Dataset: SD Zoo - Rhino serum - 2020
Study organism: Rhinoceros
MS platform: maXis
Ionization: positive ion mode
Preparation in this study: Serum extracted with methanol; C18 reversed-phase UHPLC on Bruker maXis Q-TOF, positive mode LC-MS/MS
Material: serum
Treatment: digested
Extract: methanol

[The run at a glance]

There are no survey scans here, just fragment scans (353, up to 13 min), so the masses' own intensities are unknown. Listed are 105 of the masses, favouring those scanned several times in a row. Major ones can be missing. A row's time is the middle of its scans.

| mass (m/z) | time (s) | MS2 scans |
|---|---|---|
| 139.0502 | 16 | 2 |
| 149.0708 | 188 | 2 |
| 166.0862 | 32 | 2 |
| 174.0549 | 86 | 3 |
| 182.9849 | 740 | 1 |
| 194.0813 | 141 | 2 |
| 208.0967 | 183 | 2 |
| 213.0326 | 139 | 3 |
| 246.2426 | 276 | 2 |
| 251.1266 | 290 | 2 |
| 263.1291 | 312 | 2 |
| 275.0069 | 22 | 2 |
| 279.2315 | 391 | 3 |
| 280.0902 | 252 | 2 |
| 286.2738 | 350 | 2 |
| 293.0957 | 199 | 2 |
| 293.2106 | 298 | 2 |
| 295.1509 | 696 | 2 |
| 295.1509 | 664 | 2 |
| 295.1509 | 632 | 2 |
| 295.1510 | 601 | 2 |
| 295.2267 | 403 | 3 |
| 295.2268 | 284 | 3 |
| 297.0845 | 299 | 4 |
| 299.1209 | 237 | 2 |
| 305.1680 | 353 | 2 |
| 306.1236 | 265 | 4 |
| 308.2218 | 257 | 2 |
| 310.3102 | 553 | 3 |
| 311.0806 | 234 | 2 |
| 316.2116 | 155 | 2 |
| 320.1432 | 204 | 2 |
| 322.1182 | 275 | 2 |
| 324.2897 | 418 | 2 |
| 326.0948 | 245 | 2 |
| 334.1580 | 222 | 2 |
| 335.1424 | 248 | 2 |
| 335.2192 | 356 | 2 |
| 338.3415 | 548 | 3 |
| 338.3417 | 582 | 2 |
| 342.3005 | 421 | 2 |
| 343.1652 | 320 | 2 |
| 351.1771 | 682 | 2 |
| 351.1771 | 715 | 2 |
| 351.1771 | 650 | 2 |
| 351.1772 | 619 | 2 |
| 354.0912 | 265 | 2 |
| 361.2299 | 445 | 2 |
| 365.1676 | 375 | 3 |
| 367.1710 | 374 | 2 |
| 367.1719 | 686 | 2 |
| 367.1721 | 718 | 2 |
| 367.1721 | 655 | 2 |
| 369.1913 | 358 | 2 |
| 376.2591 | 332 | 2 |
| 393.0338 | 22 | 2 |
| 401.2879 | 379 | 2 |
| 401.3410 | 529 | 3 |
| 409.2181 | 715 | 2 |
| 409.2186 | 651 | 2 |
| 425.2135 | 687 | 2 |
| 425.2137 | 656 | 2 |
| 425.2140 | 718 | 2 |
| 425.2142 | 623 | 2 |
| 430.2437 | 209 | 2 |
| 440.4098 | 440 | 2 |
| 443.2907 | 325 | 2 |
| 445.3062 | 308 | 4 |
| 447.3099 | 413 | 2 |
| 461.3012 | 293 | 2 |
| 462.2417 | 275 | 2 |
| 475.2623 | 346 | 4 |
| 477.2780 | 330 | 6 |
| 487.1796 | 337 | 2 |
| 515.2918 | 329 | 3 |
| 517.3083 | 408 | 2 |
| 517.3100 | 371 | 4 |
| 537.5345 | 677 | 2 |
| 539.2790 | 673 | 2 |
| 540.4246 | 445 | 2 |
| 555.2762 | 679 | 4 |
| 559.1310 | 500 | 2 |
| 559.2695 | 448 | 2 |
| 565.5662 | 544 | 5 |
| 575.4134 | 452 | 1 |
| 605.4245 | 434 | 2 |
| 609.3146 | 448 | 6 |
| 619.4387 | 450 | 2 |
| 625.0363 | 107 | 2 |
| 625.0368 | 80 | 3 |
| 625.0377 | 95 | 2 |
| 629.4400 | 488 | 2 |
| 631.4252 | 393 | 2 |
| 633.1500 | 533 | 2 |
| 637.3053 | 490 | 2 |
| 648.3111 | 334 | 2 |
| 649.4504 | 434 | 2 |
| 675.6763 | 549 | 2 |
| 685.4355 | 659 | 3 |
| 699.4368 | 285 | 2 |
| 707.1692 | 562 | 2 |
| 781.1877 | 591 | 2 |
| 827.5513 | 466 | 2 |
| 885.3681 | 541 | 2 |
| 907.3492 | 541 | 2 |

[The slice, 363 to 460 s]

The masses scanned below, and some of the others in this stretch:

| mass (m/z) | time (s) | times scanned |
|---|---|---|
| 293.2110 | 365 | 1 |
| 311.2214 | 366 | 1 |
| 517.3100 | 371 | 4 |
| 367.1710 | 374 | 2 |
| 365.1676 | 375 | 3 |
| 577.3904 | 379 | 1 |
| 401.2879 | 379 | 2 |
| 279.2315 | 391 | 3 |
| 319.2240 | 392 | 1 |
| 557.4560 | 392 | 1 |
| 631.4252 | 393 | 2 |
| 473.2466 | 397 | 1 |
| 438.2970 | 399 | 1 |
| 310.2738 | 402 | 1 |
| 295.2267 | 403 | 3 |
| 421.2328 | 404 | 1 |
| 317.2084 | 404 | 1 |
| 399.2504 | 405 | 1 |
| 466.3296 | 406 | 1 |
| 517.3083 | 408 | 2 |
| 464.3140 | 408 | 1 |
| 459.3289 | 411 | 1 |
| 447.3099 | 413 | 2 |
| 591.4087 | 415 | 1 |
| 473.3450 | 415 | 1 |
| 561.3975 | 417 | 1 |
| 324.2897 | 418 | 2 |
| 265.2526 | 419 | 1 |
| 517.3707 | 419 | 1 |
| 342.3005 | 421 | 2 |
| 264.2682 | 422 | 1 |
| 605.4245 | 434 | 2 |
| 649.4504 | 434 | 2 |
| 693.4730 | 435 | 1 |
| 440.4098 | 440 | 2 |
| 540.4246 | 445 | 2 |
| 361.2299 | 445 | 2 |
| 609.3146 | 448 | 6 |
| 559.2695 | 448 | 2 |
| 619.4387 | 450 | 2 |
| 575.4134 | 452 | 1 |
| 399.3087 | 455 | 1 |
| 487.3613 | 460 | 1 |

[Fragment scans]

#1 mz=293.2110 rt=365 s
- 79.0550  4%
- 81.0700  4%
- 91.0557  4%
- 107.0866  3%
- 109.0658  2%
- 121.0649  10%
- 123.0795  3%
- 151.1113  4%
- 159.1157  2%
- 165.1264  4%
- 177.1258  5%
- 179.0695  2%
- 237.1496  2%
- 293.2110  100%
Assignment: Likely formula C18H28O3 ([M+H]+, ion C18H29O3+).

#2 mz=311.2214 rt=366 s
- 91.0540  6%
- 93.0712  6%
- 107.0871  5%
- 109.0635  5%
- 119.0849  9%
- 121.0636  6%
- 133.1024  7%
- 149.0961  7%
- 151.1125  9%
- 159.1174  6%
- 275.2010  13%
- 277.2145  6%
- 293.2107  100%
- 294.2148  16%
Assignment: Likely formula C18H30O4 ([M+H]+, ion C18H31O4+).
Peak assignments:
m/z 293.2107 C18H29O3+ (H2O lost)
m/z 275.2010 C18H27O2+ (2 H2O lost)
m/z 159.1174 C12H15+
m/z 151.1125 C10H15O+
m/z 149.0961 C10H13O+
m/z 119.0849 C9H11+
m/z 91.0540 C7H7+

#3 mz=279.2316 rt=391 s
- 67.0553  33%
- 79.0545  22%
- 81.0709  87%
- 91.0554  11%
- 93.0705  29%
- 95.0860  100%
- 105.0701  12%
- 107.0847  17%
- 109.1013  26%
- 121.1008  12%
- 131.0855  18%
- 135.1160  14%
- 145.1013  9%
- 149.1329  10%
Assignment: Ion formula C18H31O2+; adduct and structure open. Class: Fatty Acyls.
Peak assignments:
m/z 149.1329 C11H17+
m/z 145.1013 C11H13+
m/z 135.1160 C10H15+
m/z 131.0855 C10H11+
m/z 121.1008 C9H13+
m/z 109.1013 C8H13+
m/z 107.0847 C8H11+
m/z 105.0701 C8H9+
m/z 95.0860 C7H11+
m/z 93.0705 C7H9+
m/z 81.0709 C6H9+
m/z 79.0545 C6H7+

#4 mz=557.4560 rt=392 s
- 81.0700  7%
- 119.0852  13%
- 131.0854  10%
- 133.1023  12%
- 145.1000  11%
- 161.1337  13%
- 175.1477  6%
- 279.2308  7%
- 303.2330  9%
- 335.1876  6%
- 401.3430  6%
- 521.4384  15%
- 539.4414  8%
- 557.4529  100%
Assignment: Low-mass fragments fit 131.0854 C10H11+, 119.0852 C9H11+, 81.0700 C6H9+. Formula: undetermined. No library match.

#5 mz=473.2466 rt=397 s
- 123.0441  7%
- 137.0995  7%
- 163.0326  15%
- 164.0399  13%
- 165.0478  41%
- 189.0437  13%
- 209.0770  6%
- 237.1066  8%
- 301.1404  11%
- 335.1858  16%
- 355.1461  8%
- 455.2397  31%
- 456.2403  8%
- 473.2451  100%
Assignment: Low-mass fragments fit 123.0441 C7H7O2+. Formula: undetermined. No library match.

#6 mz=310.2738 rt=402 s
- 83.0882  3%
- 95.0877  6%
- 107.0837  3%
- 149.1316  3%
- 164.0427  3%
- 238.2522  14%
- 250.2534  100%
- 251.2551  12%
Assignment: Best ion formula, uncertain: C19H36NO2+. The call may need more than this one scan.
Peak assignments:
m/z 250.2534 C17H32N+ (C2H4O2 lost)
m/z 238.2522 C16H32N+ (C3H4O2 lost)

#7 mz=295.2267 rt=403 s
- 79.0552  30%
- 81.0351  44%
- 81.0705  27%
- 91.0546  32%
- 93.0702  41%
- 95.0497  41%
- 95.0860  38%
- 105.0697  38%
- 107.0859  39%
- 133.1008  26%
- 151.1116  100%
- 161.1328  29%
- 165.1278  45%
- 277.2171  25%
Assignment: A weak lead: FA 18:3;O, C18H30O3, [M+H]+.
Peak assignments:
m/z 277.2171 C18H29O2+ (H2O lost)
m/z 165.1278 C11H17O+
m/z 161.1328 C12H17+
m/z 151.1116 C10H15O+
m/z 133.1008 C10H13+
m/z 107.0859 C8H11+
m/z 105.0697 C8H9+
m/z 95.0860 C7H11+
m/z 95.0497 C6H7O+
m/z 93.0702 C7H9+
m/z 91.0546 C7H7+
m/z 81.0705 C6H9+
m/z 79.0552 C6H7+

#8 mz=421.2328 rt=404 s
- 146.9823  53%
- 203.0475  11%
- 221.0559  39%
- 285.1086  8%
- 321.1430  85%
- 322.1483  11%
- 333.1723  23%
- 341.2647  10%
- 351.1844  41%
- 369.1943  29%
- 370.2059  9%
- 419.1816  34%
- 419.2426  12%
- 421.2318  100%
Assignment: [M+Na]+ of C18H39O7P; best candidate, uncertain: Tri(butoxyethyl)phosphate, CCCCOCCOP(=O)(OCCOCCCC)OCCOCCCC. Class: Organic phosphoric acids and derivatives.
Structure candidates for C18H39O7P [M+Na]+, most likely first:
Tri(butoxyethyl)phosphate, CCCCOCCOP(=O)(OCCOCCCC)OCCOCCCC (0.68)
not listed (0.32)
Peak assignments:
m/z 421.2318 C18H39NaO7P+ precursor
m/z 321.1430 C12H27NaO6P+
m/z 221.0559 C6H15NaO5P+
m/z 146.9823 C2H5NaO4P+

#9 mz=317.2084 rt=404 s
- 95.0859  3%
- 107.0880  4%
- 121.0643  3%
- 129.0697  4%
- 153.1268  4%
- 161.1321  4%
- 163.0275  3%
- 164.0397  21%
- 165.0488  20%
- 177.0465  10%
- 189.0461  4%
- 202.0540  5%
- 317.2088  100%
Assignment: Comes out with scan 7, and the two masses fit one molecule, C18H30O3, as [M+H]+ there and [M+Na]+ here. The ion is then C18H30NaO3+.

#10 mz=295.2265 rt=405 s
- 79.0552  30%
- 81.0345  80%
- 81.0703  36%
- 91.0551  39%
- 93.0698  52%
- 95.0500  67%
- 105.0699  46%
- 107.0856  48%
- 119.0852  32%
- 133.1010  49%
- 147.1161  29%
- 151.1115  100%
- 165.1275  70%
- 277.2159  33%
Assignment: A weak lead: FA 18:3;O, C18H30O3, [M+H]+.
Peak assignments:
m/z 277.2159 C18H29O2+ (H2O lost)
m/z 165.1275 C11H17O+
m/z 151.1115 C10H15O+
m/z 147.1161 C11H15+
m/z 133.1010 C10H13+
m/z 119.0852 C9H11+
m/z 107.0856 C8H11+
m/z 105.0699 C8H9+
m/z 95.0500 C6H7O+
m/z 93.0698 C7H9+
m/z 91.0551 C7H7+
m/z 81.0703 C6H9+
m/z 81.0345 C5H5O+
m/z 79.0552 C6H7+

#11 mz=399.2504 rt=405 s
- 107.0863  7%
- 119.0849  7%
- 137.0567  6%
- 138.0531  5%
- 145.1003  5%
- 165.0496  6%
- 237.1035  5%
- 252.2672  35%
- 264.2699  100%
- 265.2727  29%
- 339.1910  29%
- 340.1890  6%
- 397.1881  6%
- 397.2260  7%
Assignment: Elutes with scan 8, and together they fit one molecule, C18H39O7P, as [M+Na]+ there and [M+H]+ here. So this ion is probably C18H40O7P+.

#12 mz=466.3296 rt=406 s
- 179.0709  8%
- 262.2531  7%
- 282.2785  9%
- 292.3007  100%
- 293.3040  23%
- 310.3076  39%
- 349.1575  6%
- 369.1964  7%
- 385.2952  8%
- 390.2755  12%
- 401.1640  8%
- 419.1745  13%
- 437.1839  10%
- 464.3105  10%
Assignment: Best ion formula, uncertain: C23H49NO6P+.
Peak assignments:
m/z 292.3007 C20H38N+
m/z 282.2785 C18H36NO+
m/z 179.0709 C10H11O3+

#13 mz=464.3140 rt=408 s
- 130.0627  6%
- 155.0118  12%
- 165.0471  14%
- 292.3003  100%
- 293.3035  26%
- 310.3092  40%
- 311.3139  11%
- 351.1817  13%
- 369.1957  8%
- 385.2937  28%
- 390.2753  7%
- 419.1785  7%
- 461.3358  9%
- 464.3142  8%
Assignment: Likely formula C23H46NO6P ([M+H]+, ion C23H47NO6P+). Class: Glycerophospholipids.
Structure candidates for C23H46NO6P [M+H]+, most likely first:
CCCCCC=CCC=CCCCCCCCCNCCOP(=O)(O)OCC(O)CO (in silico) (0.14)
not listed (0.86)
Peak assignments:
m/z 464.3142 C23H47NO6P+ precursor
m/z 292.3003 C20H38N+

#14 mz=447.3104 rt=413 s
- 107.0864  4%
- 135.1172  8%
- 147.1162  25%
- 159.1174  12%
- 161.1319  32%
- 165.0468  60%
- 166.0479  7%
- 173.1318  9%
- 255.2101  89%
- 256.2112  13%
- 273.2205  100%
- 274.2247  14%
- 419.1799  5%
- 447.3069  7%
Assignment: Likely formula C27H42O5 ([M+H]+, ion C27H43O5+).
Peak assignments:
m/z 447.3069 C27H43O5+ precursor
m/z 273.2205 C19H29O+
m/z 255.2101 C19H27+
m/z 173.1318 C13H17+
m/z 161.1319 C12H17+
m/z 159.1174 C12H15+
m/z 147.1162 C11H15+
m/z 135.1172 C10H15+
m/z 107.0864 C8H11+

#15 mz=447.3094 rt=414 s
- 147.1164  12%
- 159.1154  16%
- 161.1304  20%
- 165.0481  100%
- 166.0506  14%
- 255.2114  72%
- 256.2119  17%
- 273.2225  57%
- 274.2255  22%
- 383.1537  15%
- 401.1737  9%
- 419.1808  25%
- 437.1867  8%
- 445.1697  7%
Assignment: Ion formula C27H43O5+; adduct and structure open. This scan alone may not settle the call. Much of the strong signal is not assigned to this ion.

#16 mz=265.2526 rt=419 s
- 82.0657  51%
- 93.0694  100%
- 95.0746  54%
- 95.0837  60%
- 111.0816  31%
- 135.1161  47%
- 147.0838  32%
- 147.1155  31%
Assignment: Best ion formula, uncertain: C18H33O+.

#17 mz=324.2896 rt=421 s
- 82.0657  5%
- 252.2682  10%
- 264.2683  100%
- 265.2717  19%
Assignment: Ion formula C20H38NO2+; adduct and structure open. Class: Sphingolipids.
Peak assignments:
m/z 264.2683 C18H34N+ (C2H4O2 lost)
m/z 252.2682 C17H34N+ (C3H4O2 lost)
m/z 82.0657 C5H8N+

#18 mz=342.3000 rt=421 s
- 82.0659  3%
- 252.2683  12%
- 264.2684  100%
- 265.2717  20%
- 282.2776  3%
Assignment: Likely the lipid Cer 20:1;O2 (C20H39NO3, [M+H]+).
Peak assignments:
m/z 264.2684 C18H34N+ (C2H6O3 lost)
m/z 252.2683 C17H34N+ (C3H6O3 lost)

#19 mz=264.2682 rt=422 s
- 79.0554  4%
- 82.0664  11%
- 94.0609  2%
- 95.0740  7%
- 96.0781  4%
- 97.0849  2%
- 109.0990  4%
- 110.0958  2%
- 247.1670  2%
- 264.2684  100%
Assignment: Ion formula C18H34N+; adduct and structure open. Possibly formed in the source.

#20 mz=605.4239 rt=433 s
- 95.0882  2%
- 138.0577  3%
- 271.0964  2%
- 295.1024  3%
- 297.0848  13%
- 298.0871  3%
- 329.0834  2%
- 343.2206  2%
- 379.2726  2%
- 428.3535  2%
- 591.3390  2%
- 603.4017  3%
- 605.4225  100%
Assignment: Best ion formula, uncertain: C30H62NaO10+. This scan alone may not settle the call.

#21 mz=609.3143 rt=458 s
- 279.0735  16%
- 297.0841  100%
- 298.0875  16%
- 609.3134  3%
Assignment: Formula only (level 4): ion C23H47F2N4O12+; adduct uncertain.

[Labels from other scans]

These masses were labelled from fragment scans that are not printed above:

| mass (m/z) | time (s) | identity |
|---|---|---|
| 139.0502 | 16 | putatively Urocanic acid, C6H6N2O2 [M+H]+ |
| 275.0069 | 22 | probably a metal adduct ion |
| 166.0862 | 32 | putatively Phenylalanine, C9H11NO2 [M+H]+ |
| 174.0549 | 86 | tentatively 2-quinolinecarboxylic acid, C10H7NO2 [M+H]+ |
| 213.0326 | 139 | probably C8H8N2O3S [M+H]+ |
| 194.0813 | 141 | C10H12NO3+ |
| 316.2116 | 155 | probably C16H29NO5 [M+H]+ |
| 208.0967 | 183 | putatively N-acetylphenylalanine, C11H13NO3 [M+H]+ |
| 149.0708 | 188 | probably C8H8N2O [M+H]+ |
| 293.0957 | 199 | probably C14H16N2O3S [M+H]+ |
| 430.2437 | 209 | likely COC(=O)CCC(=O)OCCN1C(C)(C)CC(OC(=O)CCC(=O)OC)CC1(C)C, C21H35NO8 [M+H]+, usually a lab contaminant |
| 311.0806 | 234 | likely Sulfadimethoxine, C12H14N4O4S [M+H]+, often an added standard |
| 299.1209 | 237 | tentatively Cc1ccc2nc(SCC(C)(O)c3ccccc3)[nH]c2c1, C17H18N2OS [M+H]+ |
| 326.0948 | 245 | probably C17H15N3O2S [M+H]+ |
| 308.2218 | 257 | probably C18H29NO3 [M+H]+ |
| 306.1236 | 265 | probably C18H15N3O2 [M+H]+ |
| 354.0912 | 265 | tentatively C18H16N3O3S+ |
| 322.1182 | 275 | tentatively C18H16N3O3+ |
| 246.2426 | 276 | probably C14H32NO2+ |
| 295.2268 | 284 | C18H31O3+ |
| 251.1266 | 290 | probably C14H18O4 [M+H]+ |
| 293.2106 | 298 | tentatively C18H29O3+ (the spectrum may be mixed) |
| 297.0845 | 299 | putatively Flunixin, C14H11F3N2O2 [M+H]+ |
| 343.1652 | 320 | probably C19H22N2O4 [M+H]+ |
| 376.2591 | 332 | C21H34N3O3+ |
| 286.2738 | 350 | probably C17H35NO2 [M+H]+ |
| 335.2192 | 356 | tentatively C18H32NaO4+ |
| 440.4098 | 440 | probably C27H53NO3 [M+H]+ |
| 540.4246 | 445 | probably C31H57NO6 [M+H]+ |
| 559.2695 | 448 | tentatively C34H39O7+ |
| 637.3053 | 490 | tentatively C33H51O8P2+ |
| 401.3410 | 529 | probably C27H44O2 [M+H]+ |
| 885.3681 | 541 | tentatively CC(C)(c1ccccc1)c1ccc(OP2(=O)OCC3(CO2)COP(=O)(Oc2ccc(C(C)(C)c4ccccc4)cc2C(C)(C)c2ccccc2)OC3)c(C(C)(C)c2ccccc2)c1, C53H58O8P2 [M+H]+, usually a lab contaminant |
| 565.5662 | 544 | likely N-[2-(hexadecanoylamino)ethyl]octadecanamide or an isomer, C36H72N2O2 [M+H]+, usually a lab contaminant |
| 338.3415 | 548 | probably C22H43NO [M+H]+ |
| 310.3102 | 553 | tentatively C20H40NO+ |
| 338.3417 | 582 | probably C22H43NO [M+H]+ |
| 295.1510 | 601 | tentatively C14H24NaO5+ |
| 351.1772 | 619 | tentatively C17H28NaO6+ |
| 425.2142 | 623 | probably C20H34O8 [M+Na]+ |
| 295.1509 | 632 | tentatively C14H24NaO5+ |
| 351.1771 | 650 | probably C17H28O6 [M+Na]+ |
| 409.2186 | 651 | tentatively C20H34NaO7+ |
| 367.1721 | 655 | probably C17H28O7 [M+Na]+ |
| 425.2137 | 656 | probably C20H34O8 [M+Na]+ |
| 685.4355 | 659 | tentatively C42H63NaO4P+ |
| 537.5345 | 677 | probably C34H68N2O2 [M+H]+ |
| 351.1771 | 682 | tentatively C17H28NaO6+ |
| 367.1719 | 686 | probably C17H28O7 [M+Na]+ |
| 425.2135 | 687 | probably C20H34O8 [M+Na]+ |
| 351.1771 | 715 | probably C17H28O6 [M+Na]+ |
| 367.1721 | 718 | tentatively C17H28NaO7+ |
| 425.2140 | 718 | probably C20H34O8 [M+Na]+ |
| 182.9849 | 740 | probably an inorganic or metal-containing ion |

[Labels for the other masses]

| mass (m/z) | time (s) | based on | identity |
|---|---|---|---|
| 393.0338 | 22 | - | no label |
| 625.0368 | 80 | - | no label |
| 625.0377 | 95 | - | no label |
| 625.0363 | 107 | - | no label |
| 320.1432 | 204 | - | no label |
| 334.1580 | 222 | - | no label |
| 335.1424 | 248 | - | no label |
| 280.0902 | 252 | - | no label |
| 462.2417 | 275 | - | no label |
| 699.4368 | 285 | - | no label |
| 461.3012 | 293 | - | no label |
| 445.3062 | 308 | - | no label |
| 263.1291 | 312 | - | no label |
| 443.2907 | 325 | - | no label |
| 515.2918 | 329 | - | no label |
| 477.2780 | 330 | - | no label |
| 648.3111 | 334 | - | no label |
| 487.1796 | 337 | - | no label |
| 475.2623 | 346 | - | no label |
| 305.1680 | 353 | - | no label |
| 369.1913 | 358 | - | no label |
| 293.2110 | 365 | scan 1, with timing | probably [M+H-H2O]+ of the molecule that gives 311.2214 (C18H30O4) |
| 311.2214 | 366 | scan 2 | probably C18H30O4 [M+H]+ |
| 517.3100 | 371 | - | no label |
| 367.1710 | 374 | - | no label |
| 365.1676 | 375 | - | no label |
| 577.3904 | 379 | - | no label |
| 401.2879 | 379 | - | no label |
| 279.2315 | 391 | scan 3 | C18H31O2+ |
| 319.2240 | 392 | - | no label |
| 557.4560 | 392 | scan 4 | no label |
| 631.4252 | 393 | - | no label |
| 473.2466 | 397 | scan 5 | no label |
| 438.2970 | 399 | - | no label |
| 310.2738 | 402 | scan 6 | tentatively C19H36NO2+ |
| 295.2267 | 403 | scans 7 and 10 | tentatively FA 18:3;O, C18H30O3 [M+H]+ |
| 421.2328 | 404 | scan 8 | tentatively Tri(butoxyethyl)phosphate, C18H39O7P [M+Na]+, usually a lab contaminant |
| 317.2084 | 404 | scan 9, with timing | probably [M+Na]+ of the molecule that gives 295.2267 (tentatively FA 18:3;O) |
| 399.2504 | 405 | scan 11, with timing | probably [M+H]+ of the molecule that gives 421.2328 (tentatively Tri(butoxyethyl)phosphate), usually a lab contaminant |
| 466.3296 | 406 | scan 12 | tentatively C23H49NO6P+ |
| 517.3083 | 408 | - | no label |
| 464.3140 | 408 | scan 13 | probably C23H46NO6P [M+H]+ |
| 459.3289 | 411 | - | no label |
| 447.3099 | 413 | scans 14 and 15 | probably C27H42O5 [M+H]+ |
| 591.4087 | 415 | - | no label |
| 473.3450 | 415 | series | probably an ethoxylated polymer, one of a series 44.026 Da apart in neutral mass |
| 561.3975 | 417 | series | probably an ethoxylated polymer, one of a series 44.026 Da apart in neutral mass |
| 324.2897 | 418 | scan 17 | C20H38NO2+ |
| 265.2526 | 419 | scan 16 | tentatively C18H33O+ |
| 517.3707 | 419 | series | probably an ethoxylated polymer, one of a series 44.026 Da apart in neutral mass |
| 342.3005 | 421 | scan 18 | likely Cer 20:1;O2, C20H39NO3 [M+H]+ |
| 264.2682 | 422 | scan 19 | probably C18H34N+ |
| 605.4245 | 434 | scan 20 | tentatively C30H62NaO10+, in a PEG-type series, so probably a contaminant |
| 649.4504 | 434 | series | probably an ethoxylated polymer, one of a series 44.026 Da apart in neutral mass |
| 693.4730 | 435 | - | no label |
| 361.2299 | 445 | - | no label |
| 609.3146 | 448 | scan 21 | C23H47F2N4O12+ |
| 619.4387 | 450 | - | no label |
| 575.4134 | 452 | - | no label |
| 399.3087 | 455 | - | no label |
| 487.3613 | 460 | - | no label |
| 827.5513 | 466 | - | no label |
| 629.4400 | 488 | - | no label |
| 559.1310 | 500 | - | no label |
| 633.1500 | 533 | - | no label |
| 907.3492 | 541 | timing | probably [M+Na]+ of the molecule that gives 885.3681 (C53H58O8P2), usually a lab contaminant |
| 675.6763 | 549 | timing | probably [2M+H]+ of the molecule that gives 338.3415 (C22H43NO) |
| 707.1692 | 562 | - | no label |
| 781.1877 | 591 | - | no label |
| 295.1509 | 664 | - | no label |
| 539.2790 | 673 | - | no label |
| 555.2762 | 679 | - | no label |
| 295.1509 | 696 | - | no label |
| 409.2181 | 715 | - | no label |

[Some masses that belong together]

- At 366 s, 2 masses probably come from one molecule, C18H30O4: 311.2214 [M+H]+ and 293.2110 [M+H-H2O]+.
- At 403 s, 2 masses probably come from one molecule, tentatively FA 18:3;O (C18H30O3): 295.2267 [M+H]+ and 317.2084 [M+Na]+.
- At 404 s, 2 masses probably come from one molecule, tentatively Tri(butoxyethyl)phosphate (C18H39O7P), usually a lab contaminant: 421.2328 [M+Na]+ and 399.2504 [M+H]+.
- At 541 s, 2 masses probably come from one molecule, tentatively CC(C)(c1ccccc1)c1ccc(OP2(=O)OCC3(CO2)COP(=O)(Oc2ccc(C(C)(C)c4ccccc4)cc2C(C)(C)c2ccccc2)OC3)c(C(C)(C)c2ccccc2)c1 (C53H58O8P2), usually a lab contaminant: 885.3681 [M+H]+ and 907.3492 [M+Na]+.
- At 548 s, 2 masses probably come from one molecule, C22H43NO: 338.3415 [M+H]+ and 675.6763 [2M+H]+.